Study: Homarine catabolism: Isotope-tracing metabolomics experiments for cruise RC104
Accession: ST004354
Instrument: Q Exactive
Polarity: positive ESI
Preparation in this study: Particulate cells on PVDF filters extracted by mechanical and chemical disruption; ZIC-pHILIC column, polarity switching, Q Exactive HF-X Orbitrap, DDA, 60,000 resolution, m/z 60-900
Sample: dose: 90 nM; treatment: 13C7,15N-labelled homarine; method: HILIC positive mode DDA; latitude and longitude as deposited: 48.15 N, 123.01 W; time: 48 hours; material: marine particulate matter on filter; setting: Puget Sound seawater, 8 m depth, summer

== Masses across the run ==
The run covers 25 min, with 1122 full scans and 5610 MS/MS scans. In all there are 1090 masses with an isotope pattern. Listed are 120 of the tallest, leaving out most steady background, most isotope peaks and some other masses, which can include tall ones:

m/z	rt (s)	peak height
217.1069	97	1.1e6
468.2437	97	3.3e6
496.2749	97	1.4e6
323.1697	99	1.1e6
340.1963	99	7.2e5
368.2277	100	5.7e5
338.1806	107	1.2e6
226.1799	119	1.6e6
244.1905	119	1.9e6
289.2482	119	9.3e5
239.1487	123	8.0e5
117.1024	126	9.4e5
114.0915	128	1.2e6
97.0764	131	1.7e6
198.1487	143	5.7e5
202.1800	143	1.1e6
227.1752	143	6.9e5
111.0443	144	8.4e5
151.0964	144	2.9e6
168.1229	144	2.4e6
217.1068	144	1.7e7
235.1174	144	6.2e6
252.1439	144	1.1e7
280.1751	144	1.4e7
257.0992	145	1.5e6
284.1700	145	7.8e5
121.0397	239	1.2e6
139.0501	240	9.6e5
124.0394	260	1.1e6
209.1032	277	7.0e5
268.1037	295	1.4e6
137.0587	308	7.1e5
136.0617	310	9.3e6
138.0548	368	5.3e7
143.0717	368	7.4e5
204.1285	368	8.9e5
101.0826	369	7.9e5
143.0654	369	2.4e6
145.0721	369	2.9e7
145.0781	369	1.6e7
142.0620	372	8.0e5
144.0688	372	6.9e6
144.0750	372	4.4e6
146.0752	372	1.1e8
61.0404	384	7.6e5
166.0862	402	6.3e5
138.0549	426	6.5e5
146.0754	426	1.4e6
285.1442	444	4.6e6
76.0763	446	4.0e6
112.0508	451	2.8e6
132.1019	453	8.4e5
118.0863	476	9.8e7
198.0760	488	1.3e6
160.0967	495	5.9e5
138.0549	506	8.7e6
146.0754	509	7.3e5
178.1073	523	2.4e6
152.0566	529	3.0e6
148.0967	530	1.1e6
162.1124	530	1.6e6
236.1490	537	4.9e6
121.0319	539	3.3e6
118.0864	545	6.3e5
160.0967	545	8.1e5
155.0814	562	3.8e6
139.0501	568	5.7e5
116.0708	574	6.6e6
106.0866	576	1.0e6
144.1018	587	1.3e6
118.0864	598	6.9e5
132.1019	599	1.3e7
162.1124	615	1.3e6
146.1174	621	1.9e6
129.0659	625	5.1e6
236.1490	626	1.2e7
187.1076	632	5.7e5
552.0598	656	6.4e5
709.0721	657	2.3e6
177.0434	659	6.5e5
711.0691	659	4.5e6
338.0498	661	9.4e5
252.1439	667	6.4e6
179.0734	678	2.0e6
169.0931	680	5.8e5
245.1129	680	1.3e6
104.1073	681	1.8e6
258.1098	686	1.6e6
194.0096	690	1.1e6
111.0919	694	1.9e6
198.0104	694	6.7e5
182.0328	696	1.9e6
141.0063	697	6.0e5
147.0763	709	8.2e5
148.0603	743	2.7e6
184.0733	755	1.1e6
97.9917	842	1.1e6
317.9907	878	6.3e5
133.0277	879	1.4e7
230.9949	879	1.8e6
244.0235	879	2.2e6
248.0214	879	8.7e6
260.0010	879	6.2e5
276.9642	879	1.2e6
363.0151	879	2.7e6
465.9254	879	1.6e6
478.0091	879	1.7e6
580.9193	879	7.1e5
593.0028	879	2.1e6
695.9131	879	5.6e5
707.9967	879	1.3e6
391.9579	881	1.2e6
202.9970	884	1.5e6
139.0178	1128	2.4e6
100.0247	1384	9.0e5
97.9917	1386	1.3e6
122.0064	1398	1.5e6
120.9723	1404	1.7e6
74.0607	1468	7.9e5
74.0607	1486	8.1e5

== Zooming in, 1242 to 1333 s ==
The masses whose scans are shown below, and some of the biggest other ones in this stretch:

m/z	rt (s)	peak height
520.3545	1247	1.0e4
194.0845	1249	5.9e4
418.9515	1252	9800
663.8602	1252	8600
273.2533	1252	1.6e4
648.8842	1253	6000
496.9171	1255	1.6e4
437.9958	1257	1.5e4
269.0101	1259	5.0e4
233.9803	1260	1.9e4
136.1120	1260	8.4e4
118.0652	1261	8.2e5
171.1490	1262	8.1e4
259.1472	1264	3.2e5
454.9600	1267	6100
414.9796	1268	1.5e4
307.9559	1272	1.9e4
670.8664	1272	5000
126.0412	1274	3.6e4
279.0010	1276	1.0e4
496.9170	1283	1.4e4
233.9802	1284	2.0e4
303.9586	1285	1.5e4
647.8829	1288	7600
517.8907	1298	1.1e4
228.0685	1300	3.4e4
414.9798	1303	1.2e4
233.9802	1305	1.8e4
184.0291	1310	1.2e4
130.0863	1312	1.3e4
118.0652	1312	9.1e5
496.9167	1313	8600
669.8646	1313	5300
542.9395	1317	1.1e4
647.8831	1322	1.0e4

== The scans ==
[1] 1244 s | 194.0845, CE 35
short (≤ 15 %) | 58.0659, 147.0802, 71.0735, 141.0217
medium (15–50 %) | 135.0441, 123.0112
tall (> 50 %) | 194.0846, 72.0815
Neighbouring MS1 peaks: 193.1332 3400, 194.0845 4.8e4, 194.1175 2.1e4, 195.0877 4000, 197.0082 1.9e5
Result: Tentative composition C7H16NO3S+.
Peak assignments:
m/z 58.0659 C3H8N+
m/z 72.0815 C4H10N+
m/z 123.0112 C3H7O3S+ (C4H9N lost)
m/z 194.0846 C7H16NO3S+ (precursor)

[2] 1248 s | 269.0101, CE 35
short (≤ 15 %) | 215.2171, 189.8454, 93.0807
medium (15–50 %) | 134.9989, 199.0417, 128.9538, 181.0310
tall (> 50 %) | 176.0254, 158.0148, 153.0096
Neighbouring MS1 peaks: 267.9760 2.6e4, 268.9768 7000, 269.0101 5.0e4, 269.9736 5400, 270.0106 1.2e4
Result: Likely metal adduct ion.

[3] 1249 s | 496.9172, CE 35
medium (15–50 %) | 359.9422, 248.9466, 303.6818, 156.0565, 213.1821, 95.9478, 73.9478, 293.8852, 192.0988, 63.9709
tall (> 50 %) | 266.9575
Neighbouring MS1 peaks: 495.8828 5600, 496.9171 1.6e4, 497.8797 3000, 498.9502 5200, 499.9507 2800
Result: Likely inorganic or metal-containing ion.

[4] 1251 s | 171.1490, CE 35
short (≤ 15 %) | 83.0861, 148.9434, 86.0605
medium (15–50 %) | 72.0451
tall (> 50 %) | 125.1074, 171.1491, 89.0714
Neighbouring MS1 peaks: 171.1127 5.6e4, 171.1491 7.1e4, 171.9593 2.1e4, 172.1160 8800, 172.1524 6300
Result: Ion C9H19N2O+, likely [M+H]+ of C9H18N2O; structure open. This scan alone may not settle the call.
Possible structures for C9H18N2O [M+H]+ (probability):
3-Cyclohexyl-1,1-dimethylurea, CN(C)C(=O)NC1CCCCC1, p=0.14
none of these, p=0.86
Peak assignments:
m/z 72.0451 C3H6NO+ (C6H13N lost)
m/z 83.0861 C6H11+ (C3H8N2O lost)
m/z 86.0605 C4H8NO+ (C5H11N lost)
m/z 89.0714 C3H9N2O+ (C6H10 lost)
m/z 125.1074 C7H13N2+ (C2H6O lost)
m/z 171.1491 C9H19N2O+ (precursor)

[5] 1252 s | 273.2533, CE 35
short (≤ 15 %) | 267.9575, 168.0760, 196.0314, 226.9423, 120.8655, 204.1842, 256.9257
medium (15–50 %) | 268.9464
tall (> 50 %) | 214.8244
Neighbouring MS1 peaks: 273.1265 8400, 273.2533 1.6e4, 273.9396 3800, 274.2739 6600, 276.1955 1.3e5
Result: Likely inorganic or metal-containing ion. This scan alone may not settle the call.

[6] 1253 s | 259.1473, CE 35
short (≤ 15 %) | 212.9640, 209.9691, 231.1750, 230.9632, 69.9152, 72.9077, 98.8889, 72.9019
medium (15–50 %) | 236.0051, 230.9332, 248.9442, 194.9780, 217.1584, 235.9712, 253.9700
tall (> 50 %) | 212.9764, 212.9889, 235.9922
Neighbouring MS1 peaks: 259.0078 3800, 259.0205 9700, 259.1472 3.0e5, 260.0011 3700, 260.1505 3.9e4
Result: Likely inorganic or metal-containing ion. This scan alone may not settle the call.

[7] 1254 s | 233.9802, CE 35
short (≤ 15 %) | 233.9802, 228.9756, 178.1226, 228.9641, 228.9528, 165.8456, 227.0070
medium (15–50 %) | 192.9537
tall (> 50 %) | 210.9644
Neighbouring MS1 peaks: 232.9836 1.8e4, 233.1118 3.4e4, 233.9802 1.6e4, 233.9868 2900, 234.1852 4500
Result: Likely inorganic or metal-containing ion.

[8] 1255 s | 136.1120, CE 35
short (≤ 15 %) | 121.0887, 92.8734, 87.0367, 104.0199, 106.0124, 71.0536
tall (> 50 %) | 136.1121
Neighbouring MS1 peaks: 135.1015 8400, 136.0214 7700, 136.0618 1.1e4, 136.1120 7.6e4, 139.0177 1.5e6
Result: Ion formula C9H14N+; adduct and structure open.

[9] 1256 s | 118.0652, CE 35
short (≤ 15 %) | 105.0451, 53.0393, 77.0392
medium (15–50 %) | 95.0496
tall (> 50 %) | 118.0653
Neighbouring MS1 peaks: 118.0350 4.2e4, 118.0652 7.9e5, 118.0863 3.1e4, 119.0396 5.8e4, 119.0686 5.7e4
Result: Tentative composition C8H8N+.

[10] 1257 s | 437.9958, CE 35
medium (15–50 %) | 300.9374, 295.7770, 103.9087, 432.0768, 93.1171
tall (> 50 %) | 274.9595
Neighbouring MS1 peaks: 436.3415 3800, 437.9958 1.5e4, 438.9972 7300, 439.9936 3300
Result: Likely inorganic or metal-containing ion.

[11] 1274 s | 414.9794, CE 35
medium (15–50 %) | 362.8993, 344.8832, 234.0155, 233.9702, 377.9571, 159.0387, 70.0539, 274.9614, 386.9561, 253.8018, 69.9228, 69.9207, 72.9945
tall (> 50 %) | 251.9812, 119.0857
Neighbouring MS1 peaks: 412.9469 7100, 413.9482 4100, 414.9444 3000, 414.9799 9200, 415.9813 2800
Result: Likely inorganic or metal-containing ion.

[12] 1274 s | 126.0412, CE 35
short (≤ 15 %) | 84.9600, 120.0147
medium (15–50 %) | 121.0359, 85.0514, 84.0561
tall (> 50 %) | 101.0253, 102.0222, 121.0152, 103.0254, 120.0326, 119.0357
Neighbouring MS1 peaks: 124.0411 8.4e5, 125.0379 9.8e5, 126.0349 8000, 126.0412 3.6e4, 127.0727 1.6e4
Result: Unassigned.

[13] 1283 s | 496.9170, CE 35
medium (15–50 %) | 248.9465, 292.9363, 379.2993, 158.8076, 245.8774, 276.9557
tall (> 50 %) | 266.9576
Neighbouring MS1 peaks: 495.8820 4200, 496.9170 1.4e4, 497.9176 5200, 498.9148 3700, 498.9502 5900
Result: Likely inorganic or metal-containing ion. This scan alone may not settle the call.

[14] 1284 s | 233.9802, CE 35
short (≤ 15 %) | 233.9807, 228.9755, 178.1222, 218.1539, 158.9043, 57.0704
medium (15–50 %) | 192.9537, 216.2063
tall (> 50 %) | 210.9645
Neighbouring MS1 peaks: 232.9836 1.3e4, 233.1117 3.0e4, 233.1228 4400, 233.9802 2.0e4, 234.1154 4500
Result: Likely inorganic or metal-containing ion.

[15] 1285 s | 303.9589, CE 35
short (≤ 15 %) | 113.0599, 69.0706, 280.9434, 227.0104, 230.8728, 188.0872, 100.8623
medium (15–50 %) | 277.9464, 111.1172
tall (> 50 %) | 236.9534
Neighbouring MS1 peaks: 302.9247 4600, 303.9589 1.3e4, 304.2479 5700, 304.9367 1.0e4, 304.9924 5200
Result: Likely inorganic or metal-containing ion.

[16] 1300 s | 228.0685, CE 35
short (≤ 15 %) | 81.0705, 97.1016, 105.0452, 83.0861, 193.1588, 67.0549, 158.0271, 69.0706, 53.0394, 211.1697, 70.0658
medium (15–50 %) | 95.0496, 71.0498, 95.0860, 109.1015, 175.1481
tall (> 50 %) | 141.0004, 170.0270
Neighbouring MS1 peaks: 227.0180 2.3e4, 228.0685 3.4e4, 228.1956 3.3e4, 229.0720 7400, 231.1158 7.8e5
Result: Ion C10H14NO3S+, likely [M+H]+ of C10H13NO3S; structure open. The spectrum may be mixed.
Possible structures for C10H13NO3S [M+H]+ (probability):
N-(3-oxobutyl)benzenesulfonamide, CC(=O)CCNS(=O)(=O)c1ccccc1, p=0.16
none of these, p=0.84
Peak assignments:
m/z 53.0394 C4H5+
m/z 67.0549 C5H7+
m/z 69.0706 C5H9+
m/z 70.0658 C4H8N+
m/z 71.0498 C4H7O+
m/z 81.0705 C6H9+
m/z 83.0861 C6H11+
m/z 95.0496 C6H7O+
m/z 95.0860 C7H11+
m/z 97.1016 C7H13+
m/z 109.1015 C8H13+
m/z 141.0004 C6H5O2S+ (C4H9NO lost)
m/z 158.0271 C6H8NO2S+ (C4H6O lost)
m/z 170.0270 C7H8NO2S+ (C3H6O lost)

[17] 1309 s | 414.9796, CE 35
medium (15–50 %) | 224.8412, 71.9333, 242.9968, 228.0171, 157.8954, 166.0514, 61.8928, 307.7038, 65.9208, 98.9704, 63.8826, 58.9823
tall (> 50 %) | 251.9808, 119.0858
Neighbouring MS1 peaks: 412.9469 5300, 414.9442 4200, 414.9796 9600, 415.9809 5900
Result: Likely inorganic or metal-containing ion.

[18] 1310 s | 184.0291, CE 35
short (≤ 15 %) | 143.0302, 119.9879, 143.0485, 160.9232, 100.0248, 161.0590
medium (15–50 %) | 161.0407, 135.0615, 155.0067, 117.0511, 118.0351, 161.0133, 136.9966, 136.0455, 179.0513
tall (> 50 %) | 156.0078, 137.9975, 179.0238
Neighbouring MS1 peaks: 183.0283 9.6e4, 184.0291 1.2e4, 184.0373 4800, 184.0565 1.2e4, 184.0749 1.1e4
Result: Reads as iron adduct ion (FeC6H12N2O+). The spectrum may be mixed.

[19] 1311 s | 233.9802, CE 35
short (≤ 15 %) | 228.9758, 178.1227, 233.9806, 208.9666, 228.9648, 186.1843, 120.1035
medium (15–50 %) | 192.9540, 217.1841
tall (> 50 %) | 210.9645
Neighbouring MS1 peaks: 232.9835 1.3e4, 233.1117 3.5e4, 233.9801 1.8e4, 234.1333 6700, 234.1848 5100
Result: Likely inorganic or metal-containing ion.

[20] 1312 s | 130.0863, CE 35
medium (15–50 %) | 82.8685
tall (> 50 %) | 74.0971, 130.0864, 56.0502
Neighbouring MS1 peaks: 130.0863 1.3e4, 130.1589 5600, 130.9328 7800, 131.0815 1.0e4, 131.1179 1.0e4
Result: Ion C6H12NO2+, likely [M+H]+ of C6H11NO2; structure open.
Possible structures for C6H11NO2 [M+H]+ (probability):
N,N-diethyl-2-oxoacetamide, CCN(CC)C(=O)C=O, p=0.27
O=C(CO)CCN1CC1 (in silico), p=0.13
none of these, p=0.60
Peak assignments:
m/z 56.0502 C3H6N+ (C3H6O2 lost)
m/z 74.0971 C4H12N+ (C2O2 lost)
m/z 130.0864 C6H12NO2+ (precursor)

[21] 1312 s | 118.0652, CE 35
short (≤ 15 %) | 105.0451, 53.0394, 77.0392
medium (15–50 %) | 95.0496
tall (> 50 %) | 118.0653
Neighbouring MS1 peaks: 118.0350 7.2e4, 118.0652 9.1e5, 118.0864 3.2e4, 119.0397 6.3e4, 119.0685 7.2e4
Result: Tentative composition C8H8N+.

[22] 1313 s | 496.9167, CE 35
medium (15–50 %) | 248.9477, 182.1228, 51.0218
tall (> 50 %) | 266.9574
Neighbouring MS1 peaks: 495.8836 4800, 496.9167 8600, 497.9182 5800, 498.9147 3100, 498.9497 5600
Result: Likely inorganic or metal-containing ion.

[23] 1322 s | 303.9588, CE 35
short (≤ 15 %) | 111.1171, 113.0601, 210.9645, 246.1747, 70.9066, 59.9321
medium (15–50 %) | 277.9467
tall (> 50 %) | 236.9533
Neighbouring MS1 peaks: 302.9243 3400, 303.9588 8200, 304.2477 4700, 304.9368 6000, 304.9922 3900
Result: Likely inorganic or metal-containing ion.

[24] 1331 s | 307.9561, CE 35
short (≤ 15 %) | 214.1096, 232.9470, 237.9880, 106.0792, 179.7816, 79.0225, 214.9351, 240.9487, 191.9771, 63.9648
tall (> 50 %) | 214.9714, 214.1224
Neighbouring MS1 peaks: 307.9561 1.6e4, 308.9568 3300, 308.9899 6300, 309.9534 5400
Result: Likely inorganic or metal-containing ion. This scan alone may not settle the call.

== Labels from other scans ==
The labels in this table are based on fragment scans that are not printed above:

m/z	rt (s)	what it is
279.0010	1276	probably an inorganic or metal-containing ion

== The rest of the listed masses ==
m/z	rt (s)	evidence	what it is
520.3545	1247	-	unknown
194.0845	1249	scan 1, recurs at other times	tentatively C7H16NO3S+ (perhaps background, or a peak's tail)
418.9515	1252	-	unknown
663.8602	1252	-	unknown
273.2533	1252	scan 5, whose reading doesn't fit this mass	unknown
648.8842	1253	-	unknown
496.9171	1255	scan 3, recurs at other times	probably an inorganic or metal-containing ion (perhaps background, or a peak's tail)
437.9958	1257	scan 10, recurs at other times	probably an inorganic or metal-containing ion (perhaps background, or a peak's tail)
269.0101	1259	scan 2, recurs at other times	probably a metal adduct ion (perhaps background, or a peak's tail)
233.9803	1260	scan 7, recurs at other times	probably an inorganic or metal-containing ion (perhaps background, or a peak's tail)
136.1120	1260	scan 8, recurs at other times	probably C9H14N+ (perhaps background, or a peak's tail)
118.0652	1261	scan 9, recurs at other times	tentatively C8H8N+ (perhaps background, or a peak's tail)
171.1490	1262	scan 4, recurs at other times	probably C9H18N2O [M+H]+ (perhaps background, or a peak's tail)
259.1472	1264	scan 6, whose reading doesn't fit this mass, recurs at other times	unknown (perhaps background, or a peak's tail)
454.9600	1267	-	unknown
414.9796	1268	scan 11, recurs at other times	probably an inorganic or metal-containing ion (perhaps background, or a peak's tail)
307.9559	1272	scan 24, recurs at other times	probably an inorganic or metal-containing ion (perhaps background, or a peak's tail)
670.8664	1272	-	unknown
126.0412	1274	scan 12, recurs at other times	unknown (perhaps background, or a peak's tail)
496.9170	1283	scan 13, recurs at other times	probably an inorganic or metal-containing ion (perhaps background, or a peak's tail)
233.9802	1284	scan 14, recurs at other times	probably an inorganic or metal-containing ion (perhaps background, or a peak's tail)
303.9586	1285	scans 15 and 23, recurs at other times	probably an inorganic or metal-containing ion (perhaps background, or a peak's tail)
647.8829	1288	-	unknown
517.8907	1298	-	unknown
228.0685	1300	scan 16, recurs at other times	probably C10H13NO3S [M+H]+ (the spectrum may be mixed) (perhaps background, or a peak's tail)
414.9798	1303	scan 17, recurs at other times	probably an inorganic or metal-containing ion (perhaps background, or a peak's tail)
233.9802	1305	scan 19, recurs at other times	probably an inorganic or metal-containing ion (perhaps background, or a peak's tail)
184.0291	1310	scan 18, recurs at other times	probably an iron adduct ion (perhaps background, or a peak's tail)
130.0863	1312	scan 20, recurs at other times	probably C6H11NO2 [M+H]+ (perhaps background, or a peak's tail)
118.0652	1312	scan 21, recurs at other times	tentatively C8H8N+ (perhaps background, or a peak's tail)
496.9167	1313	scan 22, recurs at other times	probably an inorganic or metal-containing ion (perhaps background, or a peak's tail)
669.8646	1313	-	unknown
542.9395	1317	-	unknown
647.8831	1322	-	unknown